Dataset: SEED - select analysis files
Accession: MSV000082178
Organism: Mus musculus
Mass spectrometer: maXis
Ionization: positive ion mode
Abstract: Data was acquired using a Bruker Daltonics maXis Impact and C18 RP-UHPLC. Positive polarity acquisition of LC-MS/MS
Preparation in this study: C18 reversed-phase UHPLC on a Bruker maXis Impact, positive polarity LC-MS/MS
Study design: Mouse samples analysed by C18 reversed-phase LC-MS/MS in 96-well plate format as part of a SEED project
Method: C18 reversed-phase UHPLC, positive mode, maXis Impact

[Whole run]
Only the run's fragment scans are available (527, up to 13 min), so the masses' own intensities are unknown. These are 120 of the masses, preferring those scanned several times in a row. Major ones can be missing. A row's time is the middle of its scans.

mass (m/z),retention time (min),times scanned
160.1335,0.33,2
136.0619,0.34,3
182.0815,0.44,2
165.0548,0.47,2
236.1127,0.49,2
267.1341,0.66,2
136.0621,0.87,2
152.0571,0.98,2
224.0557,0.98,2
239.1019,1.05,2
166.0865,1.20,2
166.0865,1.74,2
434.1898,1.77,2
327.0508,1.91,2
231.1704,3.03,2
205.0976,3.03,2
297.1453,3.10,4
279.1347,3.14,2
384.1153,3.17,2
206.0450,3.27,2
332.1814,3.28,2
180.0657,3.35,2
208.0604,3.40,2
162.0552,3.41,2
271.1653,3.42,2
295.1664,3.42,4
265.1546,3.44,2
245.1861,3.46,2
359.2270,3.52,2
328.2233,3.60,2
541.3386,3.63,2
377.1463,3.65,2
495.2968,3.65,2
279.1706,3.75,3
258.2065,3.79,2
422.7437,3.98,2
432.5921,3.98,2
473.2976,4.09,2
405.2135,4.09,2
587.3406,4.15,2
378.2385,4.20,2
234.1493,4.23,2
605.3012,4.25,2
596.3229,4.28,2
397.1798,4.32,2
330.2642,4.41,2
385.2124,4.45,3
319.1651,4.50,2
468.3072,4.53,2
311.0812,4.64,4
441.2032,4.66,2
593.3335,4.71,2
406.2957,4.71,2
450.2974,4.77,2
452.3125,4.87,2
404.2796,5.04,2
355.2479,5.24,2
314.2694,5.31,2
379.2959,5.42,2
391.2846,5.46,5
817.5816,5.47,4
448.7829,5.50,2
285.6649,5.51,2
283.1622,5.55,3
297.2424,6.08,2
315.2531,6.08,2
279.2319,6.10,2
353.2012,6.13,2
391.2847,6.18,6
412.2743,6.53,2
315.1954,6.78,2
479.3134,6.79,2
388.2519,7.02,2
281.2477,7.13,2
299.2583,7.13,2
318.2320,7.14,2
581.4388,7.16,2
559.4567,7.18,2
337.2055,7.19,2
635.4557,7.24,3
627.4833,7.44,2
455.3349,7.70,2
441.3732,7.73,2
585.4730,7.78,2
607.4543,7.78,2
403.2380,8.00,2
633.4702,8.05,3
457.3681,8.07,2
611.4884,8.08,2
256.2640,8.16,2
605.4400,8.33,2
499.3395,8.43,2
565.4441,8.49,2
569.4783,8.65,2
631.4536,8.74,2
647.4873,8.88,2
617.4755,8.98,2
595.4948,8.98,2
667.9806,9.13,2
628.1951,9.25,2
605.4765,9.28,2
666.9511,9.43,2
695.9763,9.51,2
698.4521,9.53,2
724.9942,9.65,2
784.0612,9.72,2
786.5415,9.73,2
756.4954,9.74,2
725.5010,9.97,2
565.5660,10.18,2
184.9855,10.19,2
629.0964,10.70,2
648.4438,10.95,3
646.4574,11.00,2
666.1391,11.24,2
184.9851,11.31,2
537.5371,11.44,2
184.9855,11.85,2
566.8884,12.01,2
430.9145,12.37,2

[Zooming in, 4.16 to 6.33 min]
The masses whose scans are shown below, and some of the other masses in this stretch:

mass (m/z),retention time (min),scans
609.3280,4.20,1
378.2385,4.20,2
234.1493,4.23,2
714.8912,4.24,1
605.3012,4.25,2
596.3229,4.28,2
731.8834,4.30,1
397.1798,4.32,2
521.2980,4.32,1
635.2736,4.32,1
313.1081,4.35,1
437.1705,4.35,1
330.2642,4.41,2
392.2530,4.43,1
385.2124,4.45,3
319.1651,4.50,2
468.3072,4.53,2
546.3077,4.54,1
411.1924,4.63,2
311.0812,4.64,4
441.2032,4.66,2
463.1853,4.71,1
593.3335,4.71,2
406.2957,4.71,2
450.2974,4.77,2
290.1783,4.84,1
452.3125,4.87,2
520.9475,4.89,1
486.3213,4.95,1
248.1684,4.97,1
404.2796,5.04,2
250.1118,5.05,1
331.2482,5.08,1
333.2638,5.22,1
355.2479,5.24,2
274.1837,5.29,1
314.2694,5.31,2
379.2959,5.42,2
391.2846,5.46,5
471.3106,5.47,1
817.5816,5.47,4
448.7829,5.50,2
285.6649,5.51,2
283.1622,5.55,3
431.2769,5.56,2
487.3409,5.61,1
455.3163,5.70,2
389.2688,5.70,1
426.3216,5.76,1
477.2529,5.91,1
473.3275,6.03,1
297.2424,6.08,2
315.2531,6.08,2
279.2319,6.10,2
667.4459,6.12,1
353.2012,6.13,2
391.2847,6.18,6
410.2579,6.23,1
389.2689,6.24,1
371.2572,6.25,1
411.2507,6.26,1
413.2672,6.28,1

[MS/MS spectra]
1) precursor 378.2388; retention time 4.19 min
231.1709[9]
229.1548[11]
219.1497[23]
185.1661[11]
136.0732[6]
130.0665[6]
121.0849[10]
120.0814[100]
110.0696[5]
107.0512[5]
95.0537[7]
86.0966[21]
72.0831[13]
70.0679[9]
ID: Ion C20H32N3O4+, likely [M+H]+ of C20H31N3O4; structure open.
Structure candidates for C20H31N3O4 [M+H]+, most likely first:
  Phe-Val-Ile, CCC(C)C(NC(=O)C(NC(=O)C(N)Cc1ccccc1)C(C)C)C(=O)O, p=0.05
  Phe-Leu-Val, CC(C)CC(NC(=O)C(N)Cc1ccccc1)C(=O)NC(C(=O)O)C(C)C, p=0.05
  Phe-Ile-Val, CCC(C)C(NC(=O)C(N)Cc1ccccc1)C(=O)NC(C(=O)O)C(C)C, p=0.04
  none of these, p=0.86
Assigned peaks:
  86.0966 C5H12N+
  120.0814 C8H10N+
  185.1661 C10H21N2O+
  219.1497 C13H19N2O+
  229.1548 C11H21N2O3+
  231.1709 C11H23N2O3+

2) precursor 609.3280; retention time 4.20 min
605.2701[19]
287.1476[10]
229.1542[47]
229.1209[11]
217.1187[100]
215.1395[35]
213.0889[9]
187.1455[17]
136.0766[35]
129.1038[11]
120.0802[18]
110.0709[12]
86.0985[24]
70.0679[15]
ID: Ion C33H45N4O7+, likely [M+H]+ of C33H44N4O7; structure open. Likely class: Tetrapyrroles and derivatives. This scan alone may not settle the call.
Assigned peaks:
  110.0709 C5H8N3+
  120.0802 C8H10N+
  136.0766 C8H10NO+
  187.1455 C9H19N2O2+
  215.1395 C10H19N2O3+
  217.1187 C9H17N2O4+
  229.1209 C13H15N3O+•
  287.1476 C12H21N3O5+•

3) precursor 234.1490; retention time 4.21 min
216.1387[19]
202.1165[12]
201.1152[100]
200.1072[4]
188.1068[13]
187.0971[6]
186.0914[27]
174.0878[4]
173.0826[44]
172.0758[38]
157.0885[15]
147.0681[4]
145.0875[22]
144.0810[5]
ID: The ion is C14H20NO2+. Likely class: Indoles and derivatives.
Assigned peaks:
  144.0810 C10H10N+ (loss of C4H10O2)
  157.0885 C11H11N+•
  172.0758 C11H10NO+
  186.0914 C12H12NO+
  188.1068 C12H14NO+ (loss of C2H6O)
  201.1152 C13H15NO+•
  216.1387 C14H18NO+ (loss of H2O)

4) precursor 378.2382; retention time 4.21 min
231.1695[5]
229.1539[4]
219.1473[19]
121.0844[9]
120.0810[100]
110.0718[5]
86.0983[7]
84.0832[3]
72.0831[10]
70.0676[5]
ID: Ion C20H32N3O4+, likely [M+H]+ of C20H31N3O4; structure open. Likely class: Polypeptides. This scan alone may not settle the call.
Structure candidates for C20H31N3O4 [M+H]+, most likely first:
  Val-Leu-Phe, CC(C)CC(NC(=O)C(N)C(C)C)C(=O)NC(Cc1ccccc1)C(=O)O, p=0.17
  Val-Ile-Phe, CCC(C)C(NC(=O)C(N)C(C)C)C(=O)NC(Cc1ccccc1)C(=O)O, p=0.07
  none of these, p=0.76
Assigned peaks:
  110.0718 C5H8N3+
  120.0810 C8H10N+

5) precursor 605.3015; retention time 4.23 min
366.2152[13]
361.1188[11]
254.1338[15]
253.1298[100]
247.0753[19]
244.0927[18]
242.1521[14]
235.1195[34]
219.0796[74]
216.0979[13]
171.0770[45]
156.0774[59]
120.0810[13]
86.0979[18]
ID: Small ions: 171.0770 C7H11N2O3+, 156.0774 C6H10N3O2+, 120.0810 C8H10N+. Formula: undetermined. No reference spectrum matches.

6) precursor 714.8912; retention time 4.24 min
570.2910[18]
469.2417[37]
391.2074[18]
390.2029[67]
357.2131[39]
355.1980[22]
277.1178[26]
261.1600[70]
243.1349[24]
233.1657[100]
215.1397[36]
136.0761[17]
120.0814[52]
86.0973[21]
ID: Small ions: 136.0761 C8H10NO+, 120.0814 C8H10N+, 86.0973 C5H12N+. Commonly read as 136.0761 (tyrosine immonium), 120.0814 (phenylalanine immonium), 86.0973 (leucine or isoleucine immonium), though other structures fit. Formula: undetermined. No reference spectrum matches.

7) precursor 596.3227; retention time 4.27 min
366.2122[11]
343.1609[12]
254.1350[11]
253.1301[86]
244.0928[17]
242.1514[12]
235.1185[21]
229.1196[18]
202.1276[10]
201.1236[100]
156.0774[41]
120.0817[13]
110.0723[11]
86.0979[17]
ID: Small ions: 156.0774 C6H10N3O2+, 120.0817 C8H10N+. Formula: undetermined. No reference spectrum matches.

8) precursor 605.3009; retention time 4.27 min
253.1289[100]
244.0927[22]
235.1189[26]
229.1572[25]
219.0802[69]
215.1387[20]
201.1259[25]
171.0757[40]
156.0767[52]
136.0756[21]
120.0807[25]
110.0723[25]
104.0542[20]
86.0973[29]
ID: Small ions: 156.0767 C6H10N3O2+, 120.0807 C8H10N+, 86.0973 C5H12N+. Commonly read as 120.0807 (phenylalanine immonium), 86.0973 (leucine or isoleucine immonium), though other structures fit. Formula: undetermined. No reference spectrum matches.

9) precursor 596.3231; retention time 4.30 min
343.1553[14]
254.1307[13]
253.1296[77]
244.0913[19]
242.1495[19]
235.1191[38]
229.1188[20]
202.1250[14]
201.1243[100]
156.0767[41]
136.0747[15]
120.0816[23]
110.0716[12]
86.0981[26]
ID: Small ions: 156.0767 C6H10N3O2+, 120.0816 C8H10N+, 110.0716 C5H8N3+. Commonly read as 120.0816 (phenylalanine immonium), though other structures fit. Formula: undetermined. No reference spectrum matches.

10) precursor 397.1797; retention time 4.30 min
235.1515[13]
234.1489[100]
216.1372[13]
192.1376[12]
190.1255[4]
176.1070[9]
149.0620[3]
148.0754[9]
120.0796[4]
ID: Tentative composition C19H29N2O5S+. This scan alone may not settle the call.
Assigned peaks:
  148.0754 C9H10NO+
  176.1070 C11H14NO+
  234.1489 C14H20NO2+

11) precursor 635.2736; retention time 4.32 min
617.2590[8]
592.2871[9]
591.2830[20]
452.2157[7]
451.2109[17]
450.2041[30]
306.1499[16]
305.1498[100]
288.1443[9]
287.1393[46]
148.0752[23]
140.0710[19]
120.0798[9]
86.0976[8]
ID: Ion C33H39N4O9+, likely [M+H]+ of C33H38N4O9; structure open. Likely class: Tetrapyrroles and derivatives.
Assigned peaks:
  86.0976 C5H12N+
  140.0710 C7H10NO2+
  148.0752 C9H10NO+
  287.1393 C16H19N2O3+
  305.1498 C16H21N2O4+
  306.1499 C20H20NO2+
  450.2041 C25H28N3O5+
  591.2830 C32H39N4O7+ (loss of CO2)

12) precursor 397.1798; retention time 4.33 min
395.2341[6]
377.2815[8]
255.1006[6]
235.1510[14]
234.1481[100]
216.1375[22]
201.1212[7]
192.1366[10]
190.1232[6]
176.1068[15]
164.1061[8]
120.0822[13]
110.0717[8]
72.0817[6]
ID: Tentative composition C19H29N2O5S+. This scan alone may not settle the call.

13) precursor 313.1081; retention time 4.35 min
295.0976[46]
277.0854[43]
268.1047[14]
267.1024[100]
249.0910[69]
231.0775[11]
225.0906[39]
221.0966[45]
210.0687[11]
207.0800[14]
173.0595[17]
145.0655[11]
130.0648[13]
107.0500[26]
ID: Ion C18H17O5+, likely [M+H]+ of C18H16O5; structure open.
Assigned peaks:
  107.0500 C7H7O+
  145.0655 C10H9O+
  173.0595 C11H9O2+
  210.0687 C14H10O2+•
  221.0966 C16H13O+ (loss of C2H4O4)
  249.0910 C17H13O2+ (loss of CH2O2 + H2O)
  267.1024 C17H15O3+ (loss of CH2O2)
  295.0976 C18H15O4+ (loss of H2O)

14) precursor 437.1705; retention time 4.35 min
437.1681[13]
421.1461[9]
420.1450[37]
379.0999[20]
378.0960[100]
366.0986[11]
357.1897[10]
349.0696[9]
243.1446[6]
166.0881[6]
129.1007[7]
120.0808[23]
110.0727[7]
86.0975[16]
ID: Precursor loses NH3 to 420.1450. Small ions: 120.0808 C8H10N+. Commonly read as 120.0808 (phenylalanine immonium), though other structures fit. Tentative formulas, best first: C16H29N4O8S+, score 0.43. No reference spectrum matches.

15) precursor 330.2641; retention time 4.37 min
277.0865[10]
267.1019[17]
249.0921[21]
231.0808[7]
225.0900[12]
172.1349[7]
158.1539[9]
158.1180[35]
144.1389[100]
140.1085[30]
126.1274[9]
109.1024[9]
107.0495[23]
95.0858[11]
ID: Ion C18H36NO4+, likely [M+H]+ of C18H35NO4; structure open.
Assigned peaks:
  95.0858 C7H11+
  107.0495 C7H7O+
  109.1024 C8H13+
  126.1274 C8H16N+
  144.1389 C8H18NO+
  158.1180 C8H16NO2+
  158.1539 C9H20NO+

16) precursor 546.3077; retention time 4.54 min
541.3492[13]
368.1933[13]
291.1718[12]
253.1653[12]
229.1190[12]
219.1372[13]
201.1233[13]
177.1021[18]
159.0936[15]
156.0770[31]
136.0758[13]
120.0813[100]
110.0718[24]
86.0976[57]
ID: Small ions: 156.0770 C6H10N3O2+, 136.0758 C8H10NO+, 120.0813 C8H10N+, 110.0718 C5H8N3+. Commonly read as 120.0813 (phenylalanine immonium), 110.0718 (histidine immonium), though other structures fit. Formula: undetermined. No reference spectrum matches.

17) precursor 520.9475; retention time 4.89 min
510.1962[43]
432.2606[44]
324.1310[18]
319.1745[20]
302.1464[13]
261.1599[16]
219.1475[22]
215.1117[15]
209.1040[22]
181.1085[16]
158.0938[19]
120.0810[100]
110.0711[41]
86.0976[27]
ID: Small ions: 120.0810 C8H10N+, 110.0711 C5H8N3+. Commonly read as 120.0810 (phenylalanine immonium), 110.0711 (histidine immonium), though other structures fit. Formula: undetermined. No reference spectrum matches.

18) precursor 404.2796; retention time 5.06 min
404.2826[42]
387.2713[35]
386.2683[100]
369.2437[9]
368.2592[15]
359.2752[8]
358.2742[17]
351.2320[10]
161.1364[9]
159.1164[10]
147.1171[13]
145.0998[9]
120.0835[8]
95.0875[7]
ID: The ion is C24H38NO4+.
Structure candidates for C24H37NO4 [M+H]+, most likely first:
  Flavichalasine G, CC1=CC2C=C(C)C(C)C3C(CC(C)C)NC(=O)C23C(=O)CCC(O)C(O)CC1, p=0.07
  Flavichalasine B, CC1=CC2C3C(CC(=O)C24C(=O)NC(CC(C)C)C4C1C)CC(O)CCC3(C)O, p=0.05
  COC1CC(=O)C23C(=O)NC(CC(C)C)C2C(C)C(C)=CC3C=C(C)CCC1O, p=0.04
  none of these, p=0.84
Assigned peaks:
  147.1171 C11H15+
  159.1164 C12H15+
  351.2320 C24H31O2+ (loss of 2 H2O + NH3)
  358.2742 C23H36NO2+ (loss of CH2O2)
  368.2592 C24H34NO2+ (loss of 2 H2O)
  369.2437 C24H33O3+ (loss of H2O + NH3)
  386.2683 C24H36NO3+ (loss of H2O)
  404.2826 precursor

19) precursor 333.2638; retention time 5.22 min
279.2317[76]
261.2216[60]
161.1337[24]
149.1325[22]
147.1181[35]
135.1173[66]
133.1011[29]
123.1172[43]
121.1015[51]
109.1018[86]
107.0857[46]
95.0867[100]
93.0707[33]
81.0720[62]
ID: Ion C18H37O5+, likely [M+H]+ of C18H36O5; structure open. Likely class: Fatty Acyls.
Assigned peaks:
  93.0707 C7H9+
  95.0867 C7H11+
  107.0857 C8H11+
  109.1018 C8H13+
  121.1015 C9H13+
  123.1172 C9H15+
  133.1011 C10H13+
  135.1173 C10H15+
  147.1181 C11H15+
  149.1325 C11H17+
  161.1337 C12H17+
  261.2216 C18H29O+
  279.2317 C18H31O2+ (loss of 3 H2O)

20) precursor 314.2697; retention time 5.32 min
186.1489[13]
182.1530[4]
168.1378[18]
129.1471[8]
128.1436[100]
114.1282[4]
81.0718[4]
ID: The ion is C18H36NO3+.
Assigned peaks:
  128.1436 C8H18N+
  168.1378 C10H18NO+
  186.1489 C10H20NO2+

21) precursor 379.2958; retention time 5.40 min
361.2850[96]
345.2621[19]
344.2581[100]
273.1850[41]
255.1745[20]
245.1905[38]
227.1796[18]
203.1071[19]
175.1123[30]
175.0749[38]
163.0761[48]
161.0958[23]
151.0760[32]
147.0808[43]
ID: Tentative composition C22H39N2O3+.
Assigned peaks:
  147.0808 C10H11O+
  151.0760 C9H11O2+
  161.0958 C11H13O+
  163.0761 C10H11O2+
  175.0749 C11H11O2+
  175.1123 C12H15O+
  203.1071 C13H15O2+
  245.1905 C17H25O+
  344.2581 C22H34NO2+ (loss of H2O + NH3)
  361.2850 C22H37N2O2+ (loss of H2O)

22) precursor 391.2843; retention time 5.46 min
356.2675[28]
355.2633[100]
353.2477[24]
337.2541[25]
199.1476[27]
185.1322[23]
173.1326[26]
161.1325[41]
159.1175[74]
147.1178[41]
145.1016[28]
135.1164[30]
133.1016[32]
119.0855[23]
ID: The ion is C24H39O4+. Likely class: Steroids and steroid derivatives.
Assigned peaks:
  119.0855 C9H11+
  133.1016 C10H13+
  135.1164 C10H15+
  145.1016 C11H13+
  147.1178 C11H15+
  159.1175 C12H15+
  161.1325 C12H17+
  173.1326 C13H17+
  185.1322 C14H17+
  337.2541 C24H33O+ (loss of 3 H2O)
  355.2633 C24H35O2+ (loss of 2 H2O)

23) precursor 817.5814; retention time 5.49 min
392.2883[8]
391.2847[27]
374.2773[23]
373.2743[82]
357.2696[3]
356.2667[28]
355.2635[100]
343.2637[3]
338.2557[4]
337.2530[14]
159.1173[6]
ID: The ion is C48H81O10+. Likely class: Steroids and steroid derivatives.
Assigned peaks:
  159.1173 C12H15+
  337.2530 C24H33O+
  355.2635 C24H35O2+
  373.2743 C24H37O3+
  391.2847 C24H39O4+

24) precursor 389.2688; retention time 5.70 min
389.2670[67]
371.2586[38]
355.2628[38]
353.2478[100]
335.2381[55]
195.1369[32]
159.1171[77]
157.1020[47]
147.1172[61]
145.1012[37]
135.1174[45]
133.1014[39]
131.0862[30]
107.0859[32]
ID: [M+H]+ of C24H36O4; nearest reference CC(CCC(=O)O)C1CCC2C3CC(=O)C4CC(=O)CCC4(C)C3CCC12C, or a close isomer.
Assigned peaks:
  107.0859 C8H11+
  131.0862 C10H11+
  133.1014 C10H13+
  135.1174 C10H15+
  145.1012 C11H13+
  147.1172 C11H15+
  157.1020 C12H13+
  159.1171 C12H15+
  335.2381 C24H31O+ (loss of 3 H2O)
  353.2478 C24H33O2+ (loss of 2 H2O)
  371.2586 C24H35O3+ (loss of H2O)
  389.2670 precursor

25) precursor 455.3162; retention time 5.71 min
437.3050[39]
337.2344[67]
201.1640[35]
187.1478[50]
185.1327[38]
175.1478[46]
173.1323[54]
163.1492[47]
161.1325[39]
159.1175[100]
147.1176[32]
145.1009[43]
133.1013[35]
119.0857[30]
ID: The ion is C29H43O4+.
Assigned peaks:
  119.0857 C9H11+
  133.1013 C10H13+
  145.1009 C11H13+
  147.1176 C11H15+
  159.1175 C12H15+
  161.1325 C12H17+
  163.1492 C12H19+
  173.1323 C13H17+
  175.1478 C13H19+
  185.1327 C14H17+
  187.1478 C14H19+
  201.1640 C15H21+
  437.3050 C29H41O3+ (loss of H2O)

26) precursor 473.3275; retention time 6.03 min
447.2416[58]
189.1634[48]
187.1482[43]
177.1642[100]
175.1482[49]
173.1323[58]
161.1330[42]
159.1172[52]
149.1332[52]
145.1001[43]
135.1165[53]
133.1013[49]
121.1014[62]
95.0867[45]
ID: Tentative composition C29H45O5+.
Assigned peaks:
  95.0867 C7H11+
  121.1014 C9H13+
  133.1013 C10H13+
  135.1165 C10H15+
  149.1332 C11H17+
  159.1172 C12H15+
  161.1330 C12H17+
  173.1323 C13H17+
  175.1482 C13H19+
  177.1642 C13H21+
  187.1482 C14H19+
  189.1634 C14H21+

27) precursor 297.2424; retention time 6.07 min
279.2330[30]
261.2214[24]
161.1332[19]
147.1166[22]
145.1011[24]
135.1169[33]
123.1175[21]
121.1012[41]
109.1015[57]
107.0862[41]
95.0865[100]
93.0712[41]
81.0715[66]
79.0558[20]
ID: The ion is C18H33O3+.
Assigned peaks:
  95.0865 C7H11+
  107.0862 C8H11+
  109.1015 C8H13+
  121.1012 C9H13+
  123.1175 C9H15+
  135.1169 C10H15+
  145.1011 C11H13+
  147.1166 C11H15+
  161.1332 C12H17+
  261.2214 C18H29O+ (loss of 2 H2O)
  279.2330 C18H31O2+ (loss of H2O)

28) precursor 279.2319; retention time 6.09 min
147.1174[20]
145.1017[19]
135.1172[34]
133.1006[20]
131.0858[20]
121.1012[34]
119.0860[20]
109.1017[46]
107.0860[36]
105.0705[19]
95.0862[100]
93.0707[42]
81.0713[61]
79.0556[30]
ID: The ion is C18H31O2+. Likely class: Fatty Acyls.
Assigned peaks:
  93.0707 C7H9+
  95.0862 C7H11+
  105.0705 C8H9+
  107.0860 C8H11+
  109.1017 C8H13+
  119.0860 C9H11+
  121.1012 C9H13+
  131.0858 C10H11+
  133.1006 C10H13+
  135.1172 C10H15+
  145.1017 C11H13+
  147.1174 C11H15+

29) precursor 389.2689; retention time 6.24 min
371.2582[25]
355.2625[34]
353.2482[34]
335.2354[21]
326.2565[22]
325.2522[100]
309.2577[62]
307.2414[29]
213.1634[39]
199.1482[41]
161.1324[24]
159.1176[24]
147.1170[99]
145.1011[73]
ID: The ion is C24H37O4+. Likely class: Steroids and steroid derivatives.
Assigned peaks:
  145.1011 C11H13+
  147.1170 C11H15+
  159.1176 C12H15+
  161.1324 C12H17+
  199.1482 C15H19+
  213.1634 C16H21+
  309.2577 C23H33+ (loss of CH4O4)
  325.2522 C23H33O+ (loss of CH2O2 + H2O)
  353.2482 C24H33O2+ (loss of 2 H2O)
  371.2582 C24H35O3+ (loss of H2O)

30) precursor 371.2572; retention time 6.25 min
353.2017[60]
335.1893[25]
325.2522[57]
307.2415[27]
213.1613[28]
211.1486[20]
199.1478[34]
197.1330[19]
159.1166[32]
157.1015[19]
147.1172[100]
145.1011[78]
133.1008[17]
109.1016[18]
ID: The ion is C24H35O3+. Likely class: Steroids and steroid derivatives.
Structure candidates for C24H34O3 [M+H]+, most likely first:
  CC(CCC(=O)O)C1CCC2C3C=CC4C=CCCC4(C)C3CC(=O)C12C (in silico), p=0.10
  3-Oxo-5beta-chola-8(14),11-dien-24-oic Acid, CC(CCC(=O)O)C1CCC2=C3CCC4CC(=O)CCC4(C)C3C=CC21C, p=0.04
  none of these, p=0.86
Assigned peaks:
  109.1016 C8H13+
  133.1008 C10H13+
  145.1011 C11H13+
  147.1172 C11H15+
  157.1015 C12H13+
  159.1166 C12H15+
  197.1330 C15H17+
  199.1478 C15H19+
  211.1486 C16H19+
  325.2522 C23H33O+ (loss of CH2O2)

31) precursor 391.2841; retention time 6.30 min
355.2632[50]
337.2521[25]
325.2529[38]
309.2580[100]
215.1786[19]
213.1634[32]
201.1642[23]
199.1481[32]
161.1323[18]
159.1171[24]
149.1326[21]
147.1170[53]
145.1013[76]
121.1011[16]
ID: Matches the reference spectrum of 12-Ketolithocholic acid. Formula C24H38O4, ion [M+H]+, structure CC(CCC(=O)O)C1CCC2C3CCC4CC(O)CCC4(C)C3CC(=O)C12C. Belongs to Steroids and steroid derivatives.
Assigned peaks:
  121.1011 C9H13+
  145.1013 C11H13+
  147.1170 C11H15+
  149.1326 C11H17+
  159.1171 C12H15+
  161.1323 C12H17+
  199.1481 C15H19+
  201.1642 C15H21+
  213.1634 C16H21+
  309.2580 C23H33+
  337.2521 C24H33O+ (loss of 3 H2O)
  355.2632 C24H35O2+ (loss of 2 H2O)

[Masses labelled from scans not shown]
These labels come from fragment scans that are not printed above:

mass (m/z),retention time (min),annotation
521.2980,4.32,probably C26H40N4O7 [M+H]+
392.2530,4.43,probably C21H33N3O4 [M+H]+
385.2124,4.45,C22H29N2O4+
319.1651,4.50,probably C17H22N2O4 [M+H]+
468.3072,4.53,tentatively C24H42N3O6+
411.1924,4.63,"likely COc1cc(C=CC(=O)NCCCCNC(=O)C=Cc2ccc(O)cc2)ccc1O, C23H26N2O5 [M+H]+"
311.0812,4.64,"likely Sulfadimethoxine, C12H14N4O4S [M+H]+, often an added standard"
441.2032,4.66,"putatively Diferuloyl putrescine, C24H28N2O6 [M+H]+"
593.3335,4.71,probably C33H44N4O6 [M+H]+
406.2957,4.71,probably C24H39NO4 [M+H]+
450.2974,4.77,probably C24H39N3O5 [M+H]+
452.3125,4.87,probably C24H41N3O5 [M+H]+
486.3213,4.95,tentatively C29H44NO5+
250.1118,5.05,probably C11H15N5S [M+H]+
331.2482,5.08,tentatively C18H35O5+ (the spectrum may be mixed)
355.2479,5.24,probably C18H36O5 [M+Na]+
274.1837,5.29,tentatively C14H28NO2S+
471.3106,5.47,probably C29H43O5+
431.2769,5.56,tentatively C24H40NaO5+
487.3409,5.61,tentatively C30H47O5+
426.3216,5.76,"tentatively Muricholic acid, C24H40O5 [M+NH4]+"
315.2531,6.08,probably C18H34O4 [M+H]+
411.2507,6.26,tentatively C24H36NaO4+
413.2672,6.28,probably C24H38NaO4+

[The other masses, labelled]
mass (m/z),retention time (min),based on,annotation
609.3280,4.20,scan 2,probably C33H44N4O7 [M+H]+
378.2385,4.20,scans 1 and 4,probably C20H31N3O4 [M+H]+
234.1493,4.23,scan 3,C14H20NO2+
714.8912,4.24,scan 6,unknown
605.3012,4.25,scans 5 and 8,unknown
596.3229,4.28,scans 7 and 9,unknown
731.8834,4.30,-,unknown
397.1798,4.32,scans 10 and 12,tentatively C19H29N2O5S+
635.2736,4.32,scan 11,probably C33H38N4O9 [M+H]+
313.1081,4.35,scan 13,probably C18H16O5 [M+H]+
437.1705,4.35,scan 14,unknown
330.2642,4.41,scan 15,probably C18H35NO4 [M+H]+
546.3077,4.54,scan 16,unknown
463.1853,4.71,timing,probably [M+Na]+ of the molecule that gives 441.2032 (putatively Diferuloyl putrescine)
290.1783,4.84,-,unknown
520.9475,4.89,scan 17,unknown
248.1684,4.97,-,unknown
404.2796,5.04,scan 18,C24H38NO4+
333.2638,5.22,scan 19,probably C18H36O5 [M+H]+
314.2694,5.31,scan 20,C18H36NO3+
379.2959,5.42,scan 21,tentatively C22H39N2O3+
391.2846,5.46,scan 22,C24H39O4+
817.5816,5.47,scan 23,C48H81O10+
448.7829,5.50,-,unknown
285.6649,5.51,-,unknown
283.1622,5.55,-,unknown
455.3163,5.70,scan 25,C29H43O4+
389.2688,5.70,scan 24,"tentatively CC(CCC(=O)O)C1CCC2C3CC(=O)C4CC(=O)CCC4(C)C3CCC12C or an isomer, C24H36O4 [M+H]+"
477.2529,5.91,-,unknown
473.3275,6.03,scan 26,tentatively C29H45O5+
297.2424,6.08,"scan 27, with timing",probably [M+H-H2O]+ of the molecule that gives 315.2531 (C18H34O4)
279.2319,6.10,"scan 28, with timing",probably [M+H-2H2O]+ of the molecule that gives 315.2531 (C18H34O4)
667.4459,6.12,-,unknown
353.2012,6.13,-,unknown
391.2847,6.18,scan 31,"putatively 12-Ketolithocholic acid, C24H38O4 [M+H]+"
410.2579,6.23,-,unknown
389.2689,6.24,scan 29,C24H37O4+
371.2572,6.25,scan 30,C24H35O3+

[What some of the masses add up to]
- At 4.66 min, 2 masses probably come from one molecule, putatively Diferuloyl putrescine (C24H28N2O6): 441.2032 [M+H]+ and 463.1853 [M+Na]+.
- At 6.08 min, 3 masses probably come from one molecule, C18H34O4: 315.2531 [M+H]+, 297.2424 [M+H-H2O]+ and 279.2319 [M+H-2H2O]+.